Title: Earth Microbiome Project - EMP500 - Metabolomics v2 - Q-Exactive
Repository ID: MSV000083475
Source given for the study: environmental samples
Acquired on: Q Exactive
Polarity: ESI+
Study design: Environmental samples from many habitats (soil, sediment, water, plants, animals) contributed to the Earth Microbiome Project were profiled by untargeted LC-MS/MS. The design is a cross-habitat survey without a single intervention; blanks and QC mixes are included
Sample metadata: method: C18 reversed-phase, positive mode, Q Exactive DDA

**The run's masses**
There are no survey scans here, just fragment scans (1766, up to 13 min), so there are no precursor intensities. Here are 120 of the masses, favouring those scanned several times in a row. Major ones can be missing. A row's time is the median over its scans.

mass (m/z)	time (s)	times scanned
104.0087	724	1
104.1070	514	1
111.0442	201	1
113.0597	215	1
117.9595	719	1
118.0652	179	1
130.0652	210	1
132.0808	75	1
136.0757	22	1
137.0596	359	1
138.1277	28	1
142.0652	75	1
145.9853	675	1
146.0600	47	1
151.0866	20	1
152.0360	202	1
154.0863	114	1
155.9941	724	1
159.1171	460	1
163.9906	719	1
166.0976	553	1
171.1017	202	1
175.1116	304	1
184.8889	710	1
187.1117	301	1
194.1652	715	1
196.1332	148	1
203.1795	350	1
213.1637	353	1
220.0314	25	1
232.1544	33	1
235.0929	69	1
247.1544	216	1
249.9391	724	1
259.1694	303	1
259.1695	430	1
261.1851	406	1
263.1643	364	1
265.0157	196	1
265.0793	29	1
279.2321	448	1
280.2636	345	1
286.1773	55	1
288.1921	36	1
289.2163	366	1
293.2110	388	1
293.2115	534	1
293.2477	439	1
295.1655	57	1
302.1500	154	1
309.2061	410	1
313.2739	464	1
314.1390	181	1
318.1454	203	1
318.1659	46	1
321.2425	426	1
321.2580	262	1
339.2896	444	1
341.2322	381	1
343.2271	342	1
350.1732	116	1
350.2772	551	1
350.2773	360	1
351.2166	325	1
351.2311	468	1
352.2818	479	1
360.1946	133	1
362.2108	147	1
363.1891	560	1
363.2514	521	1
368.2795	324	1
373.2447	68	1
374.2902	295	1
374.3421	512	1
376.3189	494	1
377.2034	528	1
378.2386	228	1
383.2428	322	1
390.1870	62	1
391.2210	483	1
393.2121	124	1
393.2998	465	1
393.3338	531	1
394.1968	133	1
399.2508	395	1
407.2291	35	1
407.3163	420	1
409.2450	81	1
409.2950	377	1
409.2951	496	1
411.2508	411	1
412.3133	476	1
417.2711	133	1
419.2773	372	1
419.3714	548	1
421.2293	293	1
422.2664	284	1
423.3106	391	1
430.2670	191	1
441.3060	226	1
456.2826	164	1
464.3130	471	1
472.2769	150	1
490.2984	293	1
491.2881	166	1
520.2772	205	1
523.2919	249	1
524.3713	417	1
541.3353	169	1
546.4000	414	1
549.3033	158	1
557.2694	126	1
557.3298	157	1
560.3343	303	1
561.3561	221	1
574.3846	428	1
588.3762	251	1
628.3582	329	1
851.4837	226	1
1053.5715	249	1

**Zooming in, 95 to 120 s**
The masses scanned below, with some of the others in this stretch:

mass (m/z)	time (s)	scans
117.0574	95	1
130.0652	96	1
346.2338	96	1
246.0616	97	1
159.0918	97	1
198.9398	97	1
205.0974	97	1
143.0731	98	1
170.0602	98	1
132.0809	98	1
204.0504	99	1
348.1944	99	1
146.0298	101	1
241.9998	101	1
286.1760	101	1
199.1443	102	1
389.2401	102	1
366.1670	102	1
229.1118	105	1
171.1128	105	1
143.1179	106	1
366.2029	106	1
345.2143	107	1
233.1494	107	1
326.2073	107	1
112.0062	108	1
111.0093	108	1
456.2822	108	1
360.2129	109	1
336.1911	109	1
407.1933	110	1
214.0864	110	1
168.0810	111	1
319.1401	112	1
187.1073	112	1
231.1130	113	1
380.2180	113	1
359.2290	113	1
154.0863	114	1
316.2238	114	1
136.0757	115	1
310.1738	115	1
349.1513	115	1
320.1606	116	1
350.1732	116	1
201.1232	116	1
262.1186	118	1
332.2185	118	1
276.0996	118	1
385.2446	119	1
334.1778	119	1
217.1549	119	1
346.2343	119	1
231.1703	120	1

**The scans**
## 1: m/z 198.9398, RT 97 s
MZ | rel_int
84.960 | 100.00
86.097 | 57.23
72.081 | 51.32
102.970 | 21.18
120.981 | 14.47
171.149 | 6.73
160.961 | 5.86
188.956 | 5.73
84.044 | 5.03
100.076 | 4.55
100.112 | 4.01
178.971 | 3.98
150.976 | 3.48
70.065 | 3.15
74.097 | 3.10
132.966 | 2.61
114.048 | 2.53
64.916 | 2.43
Reads as calcium adduct ion (CaC2H2NO6Na+). (p = 0.55)

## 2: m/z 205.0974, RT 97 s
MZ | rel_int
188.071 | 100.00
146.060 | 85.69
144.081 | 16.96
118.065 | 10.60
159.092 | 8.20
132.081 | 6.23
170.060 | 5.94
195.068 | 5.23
[M+H]+, C11H12N2O2, NC(Cc1c[nH]c2ccccc12)C(=O)O, Tryptophan [level 2] The isomer O=C(O)CNCc1c[nH]c2ccccc12 fits about as well. Class: Organoheterocyclic compounds / Indoles and derivatives.
Fragment ions: 188.071 C11H10NO2+ loss of NH3 | 170.060 C11H8NO+ loss of H2O + NH3 | 159.092 C10H11N2+ loss of CH2O2 | 146.060 C9H8NO+ loss of C2H5NO | 144.081 C10H10N+ loss of CH3NO2 | 132.081 C9H10N+ loss of C2H3NO2 | 118.065 C8H8N+ loss of C3H5NO2

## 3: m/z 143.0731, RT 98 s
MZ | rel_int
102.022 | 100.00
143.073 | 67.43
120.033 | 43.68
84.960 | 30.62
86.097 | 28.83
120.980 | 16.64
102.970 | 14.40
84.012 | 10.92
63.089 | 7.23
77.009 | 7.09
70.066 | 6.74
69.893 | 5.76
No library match. No confident formula.

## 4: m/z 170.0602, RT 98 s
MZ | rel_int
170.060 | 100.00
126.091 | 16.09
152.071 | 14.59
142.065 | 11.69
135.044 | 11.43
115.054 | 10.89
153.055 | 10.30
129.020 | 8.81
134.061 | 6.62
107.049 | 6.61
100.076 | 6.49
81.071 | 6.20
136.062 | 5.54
Tentative composition C11H8NO+.

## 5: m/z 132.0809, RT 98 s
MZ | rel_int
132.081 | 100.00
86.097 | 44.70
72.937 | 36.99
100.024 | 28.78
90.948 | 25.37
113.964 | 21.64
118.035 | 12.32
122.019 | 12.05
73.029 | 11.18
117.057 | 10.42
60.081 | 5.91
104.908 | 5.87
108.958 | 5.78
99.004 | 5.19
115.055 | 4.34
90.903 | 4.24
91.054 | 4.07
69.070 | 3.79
Tentative composition C9H10N+. Much of the strong signal is not assigned to this ion.

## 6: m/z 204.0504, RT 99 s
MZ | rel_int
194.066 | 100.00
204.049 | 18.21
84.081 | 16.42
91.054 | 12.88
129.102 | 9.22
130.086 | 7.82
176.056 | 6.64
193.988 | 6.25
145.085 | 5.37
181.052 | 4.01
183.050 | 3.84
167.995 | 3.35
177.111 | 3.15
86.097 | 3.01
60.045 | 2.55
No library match. No confident formula.

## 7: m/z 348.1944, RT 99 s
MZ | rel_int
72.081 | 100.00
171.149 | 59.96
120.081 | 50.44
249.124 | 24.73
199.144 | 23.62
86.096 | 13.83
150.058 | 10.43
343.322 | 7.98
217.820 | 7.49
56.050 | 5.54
Tentatively Val-Val-Met, CSCCC(NC(=O)C(NC(=O)C(N)C(C)C)C(C)C)C(=O)O or a related isomer (C15H29N3O4S, [M+H]+). (p = 0.53).
Fragment ions: 199.144 C10H19N2O2+ | 171.149 C9H19N2O+ | 150.058 C5H12NO2S+ | 120.081 C8H10N+ | 86.096 C5H12N+ | 72.081 C4H10N+ | 56.050 C3H6N+

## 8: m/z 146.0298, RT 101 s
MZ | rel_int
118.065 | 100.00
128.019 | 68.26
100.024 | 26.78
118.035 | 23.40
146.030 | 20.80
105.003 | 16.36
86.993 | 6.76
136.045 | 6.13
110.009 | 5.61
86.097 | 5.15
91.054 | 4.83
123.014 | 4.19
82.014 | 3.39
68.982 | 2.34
Reads as magnesium adduct ion (MgC3H8NO4+). A better scan would help confirm this. (p = 0.94)

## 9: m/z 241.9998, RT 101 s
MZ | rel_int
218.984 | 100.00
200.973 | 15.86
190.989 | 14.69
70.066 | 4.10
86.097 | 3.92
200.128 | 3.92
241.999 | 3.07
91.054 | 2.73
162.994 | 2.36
Likely inorganic or metal-containing ion. (p = 0.80)

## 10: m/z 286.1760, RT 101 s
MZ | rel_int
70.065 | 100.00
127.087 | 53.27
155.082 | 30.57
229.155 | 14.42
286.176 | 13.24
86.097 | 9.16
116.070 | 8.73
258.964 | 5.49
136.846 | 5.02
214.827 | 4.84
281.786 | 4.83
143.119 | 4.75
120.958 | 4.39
Ion C13H24N3O4+, likely [M+H]+ of C13H23N3O4; structure open. (p = 0.98).
Fragment ions: 286.176 C13H24N3O4+ (precursor) | 229.155 C11H21N2O3+ loss of C2H3NO | 155.082 C7H11N2O2+ | 143.119 C7H15N2O+ | 127.087 C6H11N2O+ | 116.070 C5H10NO2+ | 86.097 C5H12N+ | 70.065 C4H8N+
Candidates for C13H23N3O4 [M+H]+, with the chance of each: Gly-Pro-Ile, CCC(C)C(NC(=O)C1CCCN1C(=O)CN)C(=O)O: 0.16 | Gly-Pro-Leu, CC(C)CC(NC(=O)C1CCCN1C(=O)CN)C(=O)O: 0.10 | something else: 0.74

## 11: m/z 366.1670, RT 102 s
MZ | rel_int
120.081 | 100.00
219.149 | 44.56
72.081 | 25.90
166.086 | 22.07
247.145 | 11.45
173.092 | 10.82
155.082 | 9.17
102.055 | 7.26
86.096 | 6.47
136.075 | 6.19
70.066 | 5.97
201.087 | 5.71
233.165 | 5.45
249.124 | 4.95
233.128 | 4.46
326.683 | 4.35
Tentatively Glu-Ala-Phe, CC(NC(=O)C(N)CCC(=O)O)C(=O)NC(Cc1ccccc1)C(=O)O or a related isomer (C17H23N3O6, [M+H]+). (p = 0.52).
Fragment ions: 249.124 C13H17N2O3+ | 247.145 C14H19N2O2+ | 233.165 C14H21N2O+ | 233.128 C13H17N2O2+ | 219.149 C13H19N2O+ | 201.087 C8H13N2O4+ | 173.092 C7H13N2O3+ | 166.086 C9H12NO2+ | 155.082 C7H11N2O2+ | 136.075 C8H10NO+ | 120.081 C8H10N+ | 102.055 C4H8NO2+ | 86.096 C5H12N+ | 72.081 C4H10N+ | 70.066 C4H8N+
Candidates for C17H23N3O6 [M+H]+, with the chance of each: Glu-Ala-Phe, CC(NC(=O)C(N)CCC(=O)O)C(=O)NC(Cc1ccccc1)C(=O)O: 0.42 | something else: 0.58

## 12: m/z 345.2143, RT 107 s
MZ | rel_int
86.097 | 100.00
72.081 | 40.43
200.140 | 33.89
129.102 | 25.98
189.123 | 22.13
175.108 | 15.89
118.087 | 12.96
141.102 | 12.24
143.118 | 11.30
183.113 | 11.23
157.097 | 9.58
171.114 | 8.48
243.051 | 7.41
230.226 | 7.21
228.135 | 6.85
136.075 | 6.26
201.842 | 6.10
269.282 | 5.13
Ion C15H29N4O5+, likely [M+H]+ of C15H28N4O5; structure open. (p = 0.92). Class: Polypeptides.
Fragment ions: 228.135 C10H18N3O3+ | 200.140 C9H18N3O2+ | 189.123 C8H17N2O3+ | 183.113 C9H15N2O2+ | 175.108 C7H15N2O3+ | 157.097 C7H13N2O2+ | 143.118 C7H15N2O+ | 141.102 C7H13N2O+ | 136.075 C8H10NO+ | 129.102 C6H13N2O+ | 118.087 C5H12NO2+ | 86.097 C5H12N+ | 72.081 C4H10N+
Candidates for C15H28N4O5 [M+H]+, with the chance of each: CCC(C)C(NC(=O)CN)C(=O)NC(C(=O)NCC(=O)O)C(C)C (in silico): 0.07 | CCC(C)C(N)C(=O)NCC(=O)NC(C(=O)NCC(=O)O)C(C)C (in silico): 0.06 | something else: 0.87

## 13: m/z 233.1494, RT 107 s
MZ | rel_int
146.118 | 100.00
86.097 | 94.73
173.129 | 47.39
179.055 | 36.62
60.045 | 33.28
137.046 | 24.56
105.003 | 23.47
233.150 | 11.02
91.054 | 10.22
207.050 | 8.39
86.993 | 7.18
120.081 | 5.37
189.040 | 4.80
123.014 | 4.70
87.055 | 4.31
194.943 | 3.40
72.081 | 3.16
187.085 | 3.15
Ion C10H21N2O4+, likely [M+H]+ of C10H20N2O4; structure open. (p = 0.95). Class: Carboxylic acids and derivatives.
Fragment ions: 233.150 C10H21N2O4+ (precursor) | 173.129 C8H17N2O2+ loss of C2H4O2 | 146.118 C7H16NO2+ loss of C3H5NO2 | 120.081 C8H10N+ | 91.054 C7H7+ | 87.055 C3H7N2O+ | 86.097 C5H12N+ | 60.045 C2H6NO+
Candidates for C10H20N2O4 [M+H]+, with the chance of each: CCC(C)C(NC(=O)C(N)CO)C(=O)OC (in silico): 0.12 | something else: 0.88

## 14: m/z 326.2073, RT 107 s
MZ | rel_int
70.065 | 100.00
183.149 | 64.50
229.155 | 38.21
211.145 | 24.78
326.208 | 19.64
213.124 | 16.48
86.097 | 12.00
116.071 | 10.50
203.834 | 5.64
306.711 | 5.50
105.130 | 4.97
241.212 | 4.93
Ion C16H28N3O4+, likely [M+H]+ of C16H27N3O4; structure open. (p = 0.95).
Fragment ions: 326.208 C16H28N3O4+ (precursor) | 229.155 C11H21N2O3+ loss of C5H7NO | 213.124 C10H17N2O3+ | 211.145 C11H19N2O2+ | 183.149 C10H19N2O+ | 116.071 C5H10NO2+ | 86.097 C5H12N+ | 70.065 C4H8N+
Candidates for C16H27N3O4 [M+H]+, with the chance of each: Pro-Ile-Pro, CCC(C)C(NC(=O)C1CCCN1)C(=O)N1CCCC1C(=O)O: 0.15 | Ile-Pro-Pro, CCC(C)C(N)C(=O)N1CCCC1C(=O)N1CCCC1C(=O)O: 0.08 | Pro-Leu-Pro, CC(C)CC(NC(=O)C1CCCN1)C(=O)N1CCCC1C(=O)O: 0.07 | something else: 0.70

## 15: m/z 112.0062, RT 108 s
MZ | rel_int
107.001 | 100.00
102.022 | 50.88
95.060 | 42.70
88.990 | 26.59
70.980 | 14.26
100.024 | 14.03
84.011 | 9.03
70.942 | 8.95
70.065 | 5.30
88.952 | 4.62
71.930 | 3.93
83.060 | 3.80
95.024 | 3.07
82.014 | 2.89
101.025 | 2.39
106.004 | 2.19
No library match. No confident formula.

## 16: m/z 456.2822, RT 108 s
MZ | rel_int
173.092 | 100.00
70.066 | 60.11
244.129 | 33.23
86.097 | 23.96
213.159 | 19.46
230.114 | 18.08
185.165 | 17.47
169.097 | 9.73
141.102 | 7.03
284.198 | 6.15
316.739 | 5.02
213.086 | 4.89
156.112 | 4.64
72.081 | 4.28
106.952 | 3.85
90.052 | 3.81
Tentative composition C21H38N5O6+. (p = 0.65).
Fragment ions: 244.129 C10H18N3O4+ | 230.114 C9H16N3O4+ | 213.159 C11H21N2O2+ | 213.086 C9H13N2O4+ | 185.165 C10H21N2O+ | 173.092 C7H13N2O3+ | 169.097 C8H13N2O2+ | 141.102 C7H13N2O+ | 86.097 C5H12N+ | 72.081 C4H10N+ | 70.066 C4H8N+

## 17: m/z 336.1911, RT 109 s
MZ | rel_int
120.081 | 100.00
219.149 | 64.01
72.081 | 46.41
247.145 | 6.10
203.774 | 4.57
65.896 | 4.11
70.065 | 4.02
Ion C17H26N3O4+, likely [M+H]+ of C17H25N3O4; structure open. (p = 0.98).
Fragment ions: 247.145 C14H19N2O2+ loss of C3H7NO2 | 219.149 C13H19N2O+ | 120.081 C8H10N+ | 72.081 C4H10N+ | 70.065 C4H8N+
Candidates for C17H25N3O4 [M+H]+, with the chance of each: Phe-Val-Ala, CC(NC(=O)C(NC(=O)C(N)Cc1ccccc1)C(C)C)C(=O)O: 0.45 | Phe-Ala-Val, CC(NC(=O)C(N)Cc1ccccc1)C(=O)NC(C(=O)O)C(C)C: 0.08 | something else: 0.47

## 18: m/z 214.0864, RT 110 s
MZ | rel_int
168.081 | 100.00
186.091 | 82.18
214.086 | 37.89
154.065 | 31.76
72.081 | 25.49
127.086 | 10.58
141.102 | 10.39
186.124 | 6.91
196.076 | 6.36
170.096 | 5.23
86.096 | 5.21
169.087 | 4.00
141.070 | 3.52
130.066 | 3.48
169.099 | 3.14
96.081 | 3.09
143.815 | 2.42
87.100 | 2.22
Composition C13H12NO2+; not identified further. (p = 1.00).
Fragment ions: 214.086 C13H12NO2+ (precursor) | 196.076 C13H10NO+ loss of H2O | 186.091 C12H12NO+ loss of CO | 170.096 C12H12N+ loss of CO2 | 168.081 C12H10N+ loss of CH2O2 | 154.065 C11H8N+ loss of C2H4O2

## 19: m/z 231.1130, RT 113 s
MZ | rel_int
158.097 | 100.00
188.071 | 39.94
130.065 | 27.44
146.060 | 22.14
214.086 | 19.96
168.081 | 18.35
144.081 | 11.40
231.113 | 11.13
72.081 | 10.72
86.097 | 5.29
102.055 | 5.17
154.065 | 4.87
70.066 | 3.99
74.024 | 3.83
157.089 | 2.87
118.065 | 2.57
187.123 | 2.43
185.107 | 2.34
[M+H]+ of Tetrahydroharman-3-carboxylic acid (C13H14N2O2); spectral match. CC1NC(C(=O)O)Cc2c1[nH]c1ccccc21.
Fragment ions: 231.113 C13H15N2O2+ (precursor) | 214.086 C13H12NO2+ loss of NH3 | 188.071 C11H10NO2+ loss of C2H5N | 187.123 C12H15N2+ loss of CO2 | 185.107 C12H13N2+ loss of CH2O2 | 168.081 C12H10N+ loss of CH5NO2 | 158.097 C11H12N+ loss of C2H3NO2 | 154.065 C11H8N+ loss of C2H7NO2 | 146.060 C9H8NO+ loss of C4H7NO | 144.081 C10H10N+ loss of C3H5NO2 | 130.065 C9H8N+ indolylmethyl (quinolinium) | 118.065 C8H8N+ | 102.055 C4H8NO2+ | 74.024 C2H4NO2+

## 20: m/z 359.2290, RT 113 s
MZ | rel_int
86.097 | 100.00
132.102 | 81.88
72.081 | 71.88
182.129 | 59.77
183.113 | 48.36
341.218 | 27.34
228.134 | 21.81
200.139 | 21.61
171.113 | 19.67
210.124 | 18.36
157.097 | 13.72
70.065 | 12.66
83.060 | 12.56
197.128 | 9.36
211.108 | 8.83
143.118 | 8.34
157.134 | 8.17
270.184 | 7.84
Ion C16H31N4O5+, likely [M+H]+ of C16H30N4O5; structure open. (p = 0.96).
Fragment ions: 341.218 C16H29N4O4+ loss of H2O | 228.134 C10H18N3O3+ | 211.108 C10H15N2O3+ | 210.124 C10H16N3O2+ | 200.139 C9H18N3O2+ | 197.128 C10H17N2O2+ | 183.113 C9H15N2O2+ | 182.129 C9H16N3O+ | 171.113 C8H15N2O2+ | 157.134 C8H17N2O+ | 157.097 C7H13N2O2+ | 143.118 C7H15N2O+ | 132.102 C6H14NO2+ | 86.097 C5H12N+ | 83.060 C4H7N2+ | 72.081 C4H10N+ | 70.065 C4H8N+

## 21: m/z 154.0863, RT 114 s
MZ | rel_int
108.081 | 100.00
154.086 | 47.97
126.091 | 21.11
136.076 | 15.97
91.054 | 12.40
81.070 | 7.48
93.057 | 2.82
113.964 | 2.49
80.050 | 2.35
Composition C8H12NO2+; not identified further. (p = 1.00).
Fragment ions: 154.086 C8H12NO2+ (precursor) | 136.076 C8H10NO+ loss of H2O | 126.091 C7H12NO+ loss of CO | 108.081 C7H10N+ loss of CH2O2 | 91.054 C7H7+ loss of CH5NO2 | 81.070 C6H9+ loss of C2H3NO2

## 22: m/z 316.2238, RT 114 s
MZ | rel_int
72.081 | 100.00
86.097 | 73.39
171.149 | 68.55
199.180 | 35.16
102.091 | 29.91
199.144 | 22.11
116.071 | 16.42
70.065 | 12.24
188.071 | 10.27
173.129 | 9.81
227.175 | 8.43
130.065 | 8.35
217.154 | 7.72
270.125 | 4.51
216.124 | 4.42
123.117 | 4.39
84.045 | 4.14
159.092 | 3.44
Ion C15H30N3O4+, likely [M+H]+ of C15H29N3O4; structure open. (p = 0.96).
Fragment ions: 227.175 C12H23N2O2+ loss of C3H7NO2 | 217.154 C10H21N2O3+ loss of C5H9NO | 216.124 C10H18NO4+ | 199.180 C11H23N2O+ | 199.144 C10H19N2O2+ | 173.129 C8H17N2O2+ | 171.149 C9H19N2O+ | 130.065 C9H8N+ | 123.117 C9H15+ | 116.071 C5H10NO2+ | 102.091 C5H12NO+ | 86.097 C5H12N+ | 84.045 C4H6NO+ | 72.081 C4H10N+ | 70.065 C4H8N+

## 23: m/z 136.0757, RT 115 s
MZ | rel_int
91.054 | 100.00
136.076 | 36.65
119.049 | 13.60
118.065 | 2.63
Composition C8H10NO+; not identified further. (p = 1.00).
Fragment ions: 136.076 C8H10NO+ (precursor) | 119.049 C8H7O+ loss of NH3 | 91.054 C7H7+ loss of CH3NO

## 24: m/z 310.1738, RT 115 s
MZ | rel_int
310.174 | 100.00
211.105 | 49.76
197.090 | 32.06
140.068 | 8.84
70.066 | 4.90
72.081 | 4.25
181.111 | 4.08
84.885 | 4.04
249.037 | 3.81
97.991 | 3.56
Ion C13H25N3NaO4+, likely [M+Na]+ of C13H25N3O4; structure open. (p = 0.95).
Fragment ions: 310.174 C13H25N3NaO4+ (precursor) | 211.105 C8H16N2NaO3+ loss of C5H9NO | 197.090 C7H14N2NaO3+ | 140.068 C5H11NNaO2+ | 72.081 C4H10N+ | 70.066 C4H8N+
Candidates for C13H25N3O4 [M+Na]+, with the chance of each: Ile-Gly-Val, CCC(C)C(N)C(=O)NCC(=O)NC(C(=O)O)C(C)C: 0.15 | something else: 0.85

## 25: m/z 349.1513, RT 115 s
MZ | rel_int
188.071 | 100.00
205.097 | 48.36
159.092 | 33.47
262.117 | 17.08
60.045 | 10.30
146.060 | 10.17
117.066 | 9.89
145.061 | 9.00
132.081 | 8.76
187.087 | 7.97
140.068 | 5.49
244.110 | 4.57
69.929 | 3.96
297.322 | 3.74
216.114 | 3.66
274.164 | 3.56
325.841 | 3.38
Tentative composition C16H21N4O5+. (p = 0.65).
Fragment ions: 205.097 C11H13N2O2+ | 188.071 C11H10NO2+ | 187.087 C11H11N2O+ | 159.092 C10H11N2+ | 146.060 C9H8NO+ | 145.061 C5H9N2O3+ | 132.081 C9H10N+ | 117.066 C4H9N2O2+ | 60.045 C2H6NO+
Candidates for C16H20N4O5 [M+H]+, with the chance of each: NC(CO)C(=O)NCC(=O)NC(Cc1c[nH]c2ccccc12)C(=O)O: 0.13 | NCC(=O)NC(CO)C(=O)NC(Cc1c[nH]c2ccccc12)C(=O)O: 0.04 | something else: 0.83

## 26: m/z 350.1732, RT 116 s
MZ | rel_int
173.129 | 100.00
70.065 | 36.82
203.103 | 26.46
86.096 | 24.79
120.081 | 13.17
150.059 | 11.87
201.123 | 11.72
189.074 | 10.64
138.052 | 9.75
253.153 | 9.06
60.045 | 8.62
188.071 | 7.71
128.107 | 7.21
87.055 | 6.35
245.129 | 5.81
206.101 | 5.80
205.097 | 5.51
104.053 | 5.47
Ion C14H28N3O5S+, likely [M+H]+ of C14H27N3O5S; structure open. (p = 0.91). Class: Carboxylic acids and derivatives.
Fragment ions: 245.129 C14H17N2O2+ | 206.101 C12H16NS+ | 205.097 C11H13N2O2+ | 203.103 C8H15N2O4+ | 201.123 C9H17N2O3+ | 189.074 C12H13S+ | 188.071 C11H10NO2+ | 173.129 C8H17N2O2+ | 150.059 C5H12NO2S+ | 128.107 C7H14NO+ | 120.081 C8H10N+ | 104.053 C4H10NS+ | 87.055 C3H7N2O+ | 86.096 C5H12N+ | 70.065 C4H8N+ | 60.045 C2H6NO+
Candidates for C14H27N3O5S [M+H]+, with the chance of each: Ser-Ile-Met, CCC(C)C(NC(=O)C(N)CO)C(=O)NC(CCSC)C(=O)O: 0.11 | Ser-Leu-Met, CSCCC(NC(=O)C(CC(C)C)NC(=O)C(N)CO)C(=O)O: 0.06 | something else: 0.83

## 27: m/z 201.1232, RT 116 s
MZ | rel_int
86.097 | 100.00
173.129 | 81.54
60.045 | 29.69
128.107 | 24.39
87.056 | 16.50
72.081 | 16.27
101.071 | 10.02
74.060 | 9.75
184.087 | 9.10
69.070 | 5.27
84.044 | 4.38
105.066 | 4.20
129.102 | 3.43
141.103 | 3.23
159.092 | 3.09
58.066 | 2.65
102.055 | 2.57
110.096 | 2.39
Composition C9H17N2O3+; not identified further. May be an in-source fragment. (p = 1.00).
Fragment ions: 173.129 C8H17N2O2+ loss of CO | 128.107 C7H14NO+ loss of C2H3NO2 | 105.066 C3H9N2O2+ loss of C6H8O | 101.071 C4H9N2O+ | 87.056 C3H7N2O+ | 86.097 C5H12N+ | 84.044 C4H6NO+ | 74.060 C3H8NO+ | 72.081 C4H10N+ | 69.070 C5H9+ | 60.045 C2H6NO+

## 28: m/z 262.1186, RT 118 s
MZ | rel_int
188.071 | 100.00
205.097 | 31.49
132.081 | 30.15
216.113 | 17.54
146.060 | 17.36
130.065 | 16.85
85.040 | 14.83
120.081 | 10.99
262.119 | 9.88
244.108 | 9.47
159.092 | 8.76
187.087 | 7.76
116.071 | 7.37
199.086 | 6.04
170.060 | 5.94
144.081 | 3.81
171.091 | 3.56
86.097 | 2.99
Composition C13H16N3O3+; not identified further. (p = 1.00). Class: Carboxylic acids and derivatives.
Fragment ions: 262.119 C13H16N3O3+ (precursor) | 244.108 C13H14N3O2+ loss of H2O | 216.113 C12H14N3O+ loss of CH2O2 | 205.097 C11H13N2O2+ loss of C2H3NO | 199.086 C12H11N2O+ loss of CH5NO2 | 188.071 C11H10NO2+ loss of C2H6N2O | 187.087 C11H11N2O+ loss of C2H5NO2 | 170.060 C11H8NO+ loss of C2H8N2O2 | 159.092 C10H11N2+ | 146.060 C9H8NO+ | 132.081 C9H10N+ | 130.065 C9H8N+ | 120.081 C8H10N+ | 116.071 C5H10NO2+ | 85.040 C3H5N2O+

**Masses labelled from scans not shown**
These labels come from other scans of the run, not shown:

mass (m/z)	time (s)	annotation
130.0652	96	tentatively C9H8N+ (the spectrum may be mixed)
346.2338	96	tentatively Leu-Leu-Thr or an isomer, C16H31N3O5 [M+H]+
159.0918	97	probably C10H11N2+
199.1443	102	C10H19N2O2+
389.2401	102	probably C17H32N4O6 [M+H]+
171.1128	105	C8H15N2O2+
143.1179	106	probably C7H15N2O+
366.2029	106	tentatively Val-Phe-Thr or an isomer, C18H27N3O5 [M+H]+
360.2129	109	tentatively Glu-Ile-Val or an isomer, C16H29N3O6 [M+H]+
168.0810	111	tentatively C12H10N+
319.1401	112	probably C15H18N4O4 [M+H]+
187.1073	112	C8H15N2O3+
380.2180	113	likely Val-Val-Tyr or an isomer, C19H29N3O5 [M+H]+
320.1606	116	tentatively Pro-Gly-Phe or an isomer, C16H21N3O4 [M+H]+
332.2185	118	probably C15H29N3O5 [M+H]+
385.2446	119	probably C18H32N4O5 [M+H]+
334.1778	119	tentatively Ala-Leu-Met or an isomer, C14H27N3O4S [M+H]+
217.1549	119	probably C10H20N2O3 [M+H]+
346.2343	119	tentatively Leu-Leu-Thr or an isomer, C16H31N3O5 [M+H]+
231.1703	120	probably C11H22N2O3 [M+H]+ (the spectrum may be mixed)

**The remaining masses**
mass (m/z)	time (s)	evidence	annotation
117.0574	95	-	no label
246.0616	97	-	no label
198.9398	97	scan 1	probably a calcium adduct ion
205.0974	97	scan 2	putatively Tryptophan or an isomer, C11H12N2O2 [M+H]+
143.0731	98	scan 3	no label
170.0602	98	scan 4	tentatively C11H8NO+
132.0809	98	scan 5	tentatively C9H10N+ (the spectrum may be mixed)
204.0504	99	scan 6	no label
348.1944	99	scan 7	tentatively Val-Val-Met or an isomer, C15H29N3O4S [M+H]+
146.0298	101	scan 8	probably a magnesium adduct ion
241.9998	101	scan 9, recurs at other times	probably an inorganic or metal-containing ion (perhaps background, or a peak's tail)
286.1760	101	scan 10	probably C13H23N3O4 [M+H]+
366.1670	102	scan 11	tentatively Glu-Ala-Phe or an isomer, C17H23N3O6 [M+H]+
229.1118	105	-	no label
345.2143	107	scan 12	probably C15H28N4O5 [M+H]+
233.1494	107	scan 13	probably C10H20N2O4 [M+H]+
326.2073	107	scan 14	probably C16H27N3O4 [M+H]+
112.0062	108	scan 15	no label
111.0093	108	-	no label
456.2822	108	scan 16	tentatively C21H38N5O6+
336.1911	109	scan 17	probably C17H25N3O4 [M+H]+
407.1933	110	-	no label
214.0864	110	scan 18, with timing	probably [M+H-NH3]+ of the molecule that gives 231.1130 (putatively Tetrahydroharman-3-carboxylic acid)
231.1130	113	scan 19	putatively Tetrahydroharman-3-carboxylic acid, C13H14N2O2 [M+H]+
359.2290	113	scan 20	probably C16H30N4O5 [M+H]+
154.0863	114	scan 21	C8H12NO2+
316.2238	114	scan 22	probably C15H29N3O4 [M+H]+
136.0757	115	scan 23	C8H10NO+
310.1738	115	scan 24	probably C13H25N3O4 [M+Na]+
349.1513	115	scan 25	tentatively C16H21N4O5+
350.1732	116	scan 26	probably C14H27N3O5S [M+H]+
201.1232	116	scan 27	C9H17N2O3+
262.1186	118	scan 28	C13H16N3O3+
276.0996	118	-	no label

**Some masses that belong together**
- At 113 s, 2 masses probably come from one molecule, putatively Tetrahydroharman-3-carboxylic acid (C13H14N2O2): 231.1130 [M+H]+ and 214.0864 [M+H-NH3]+.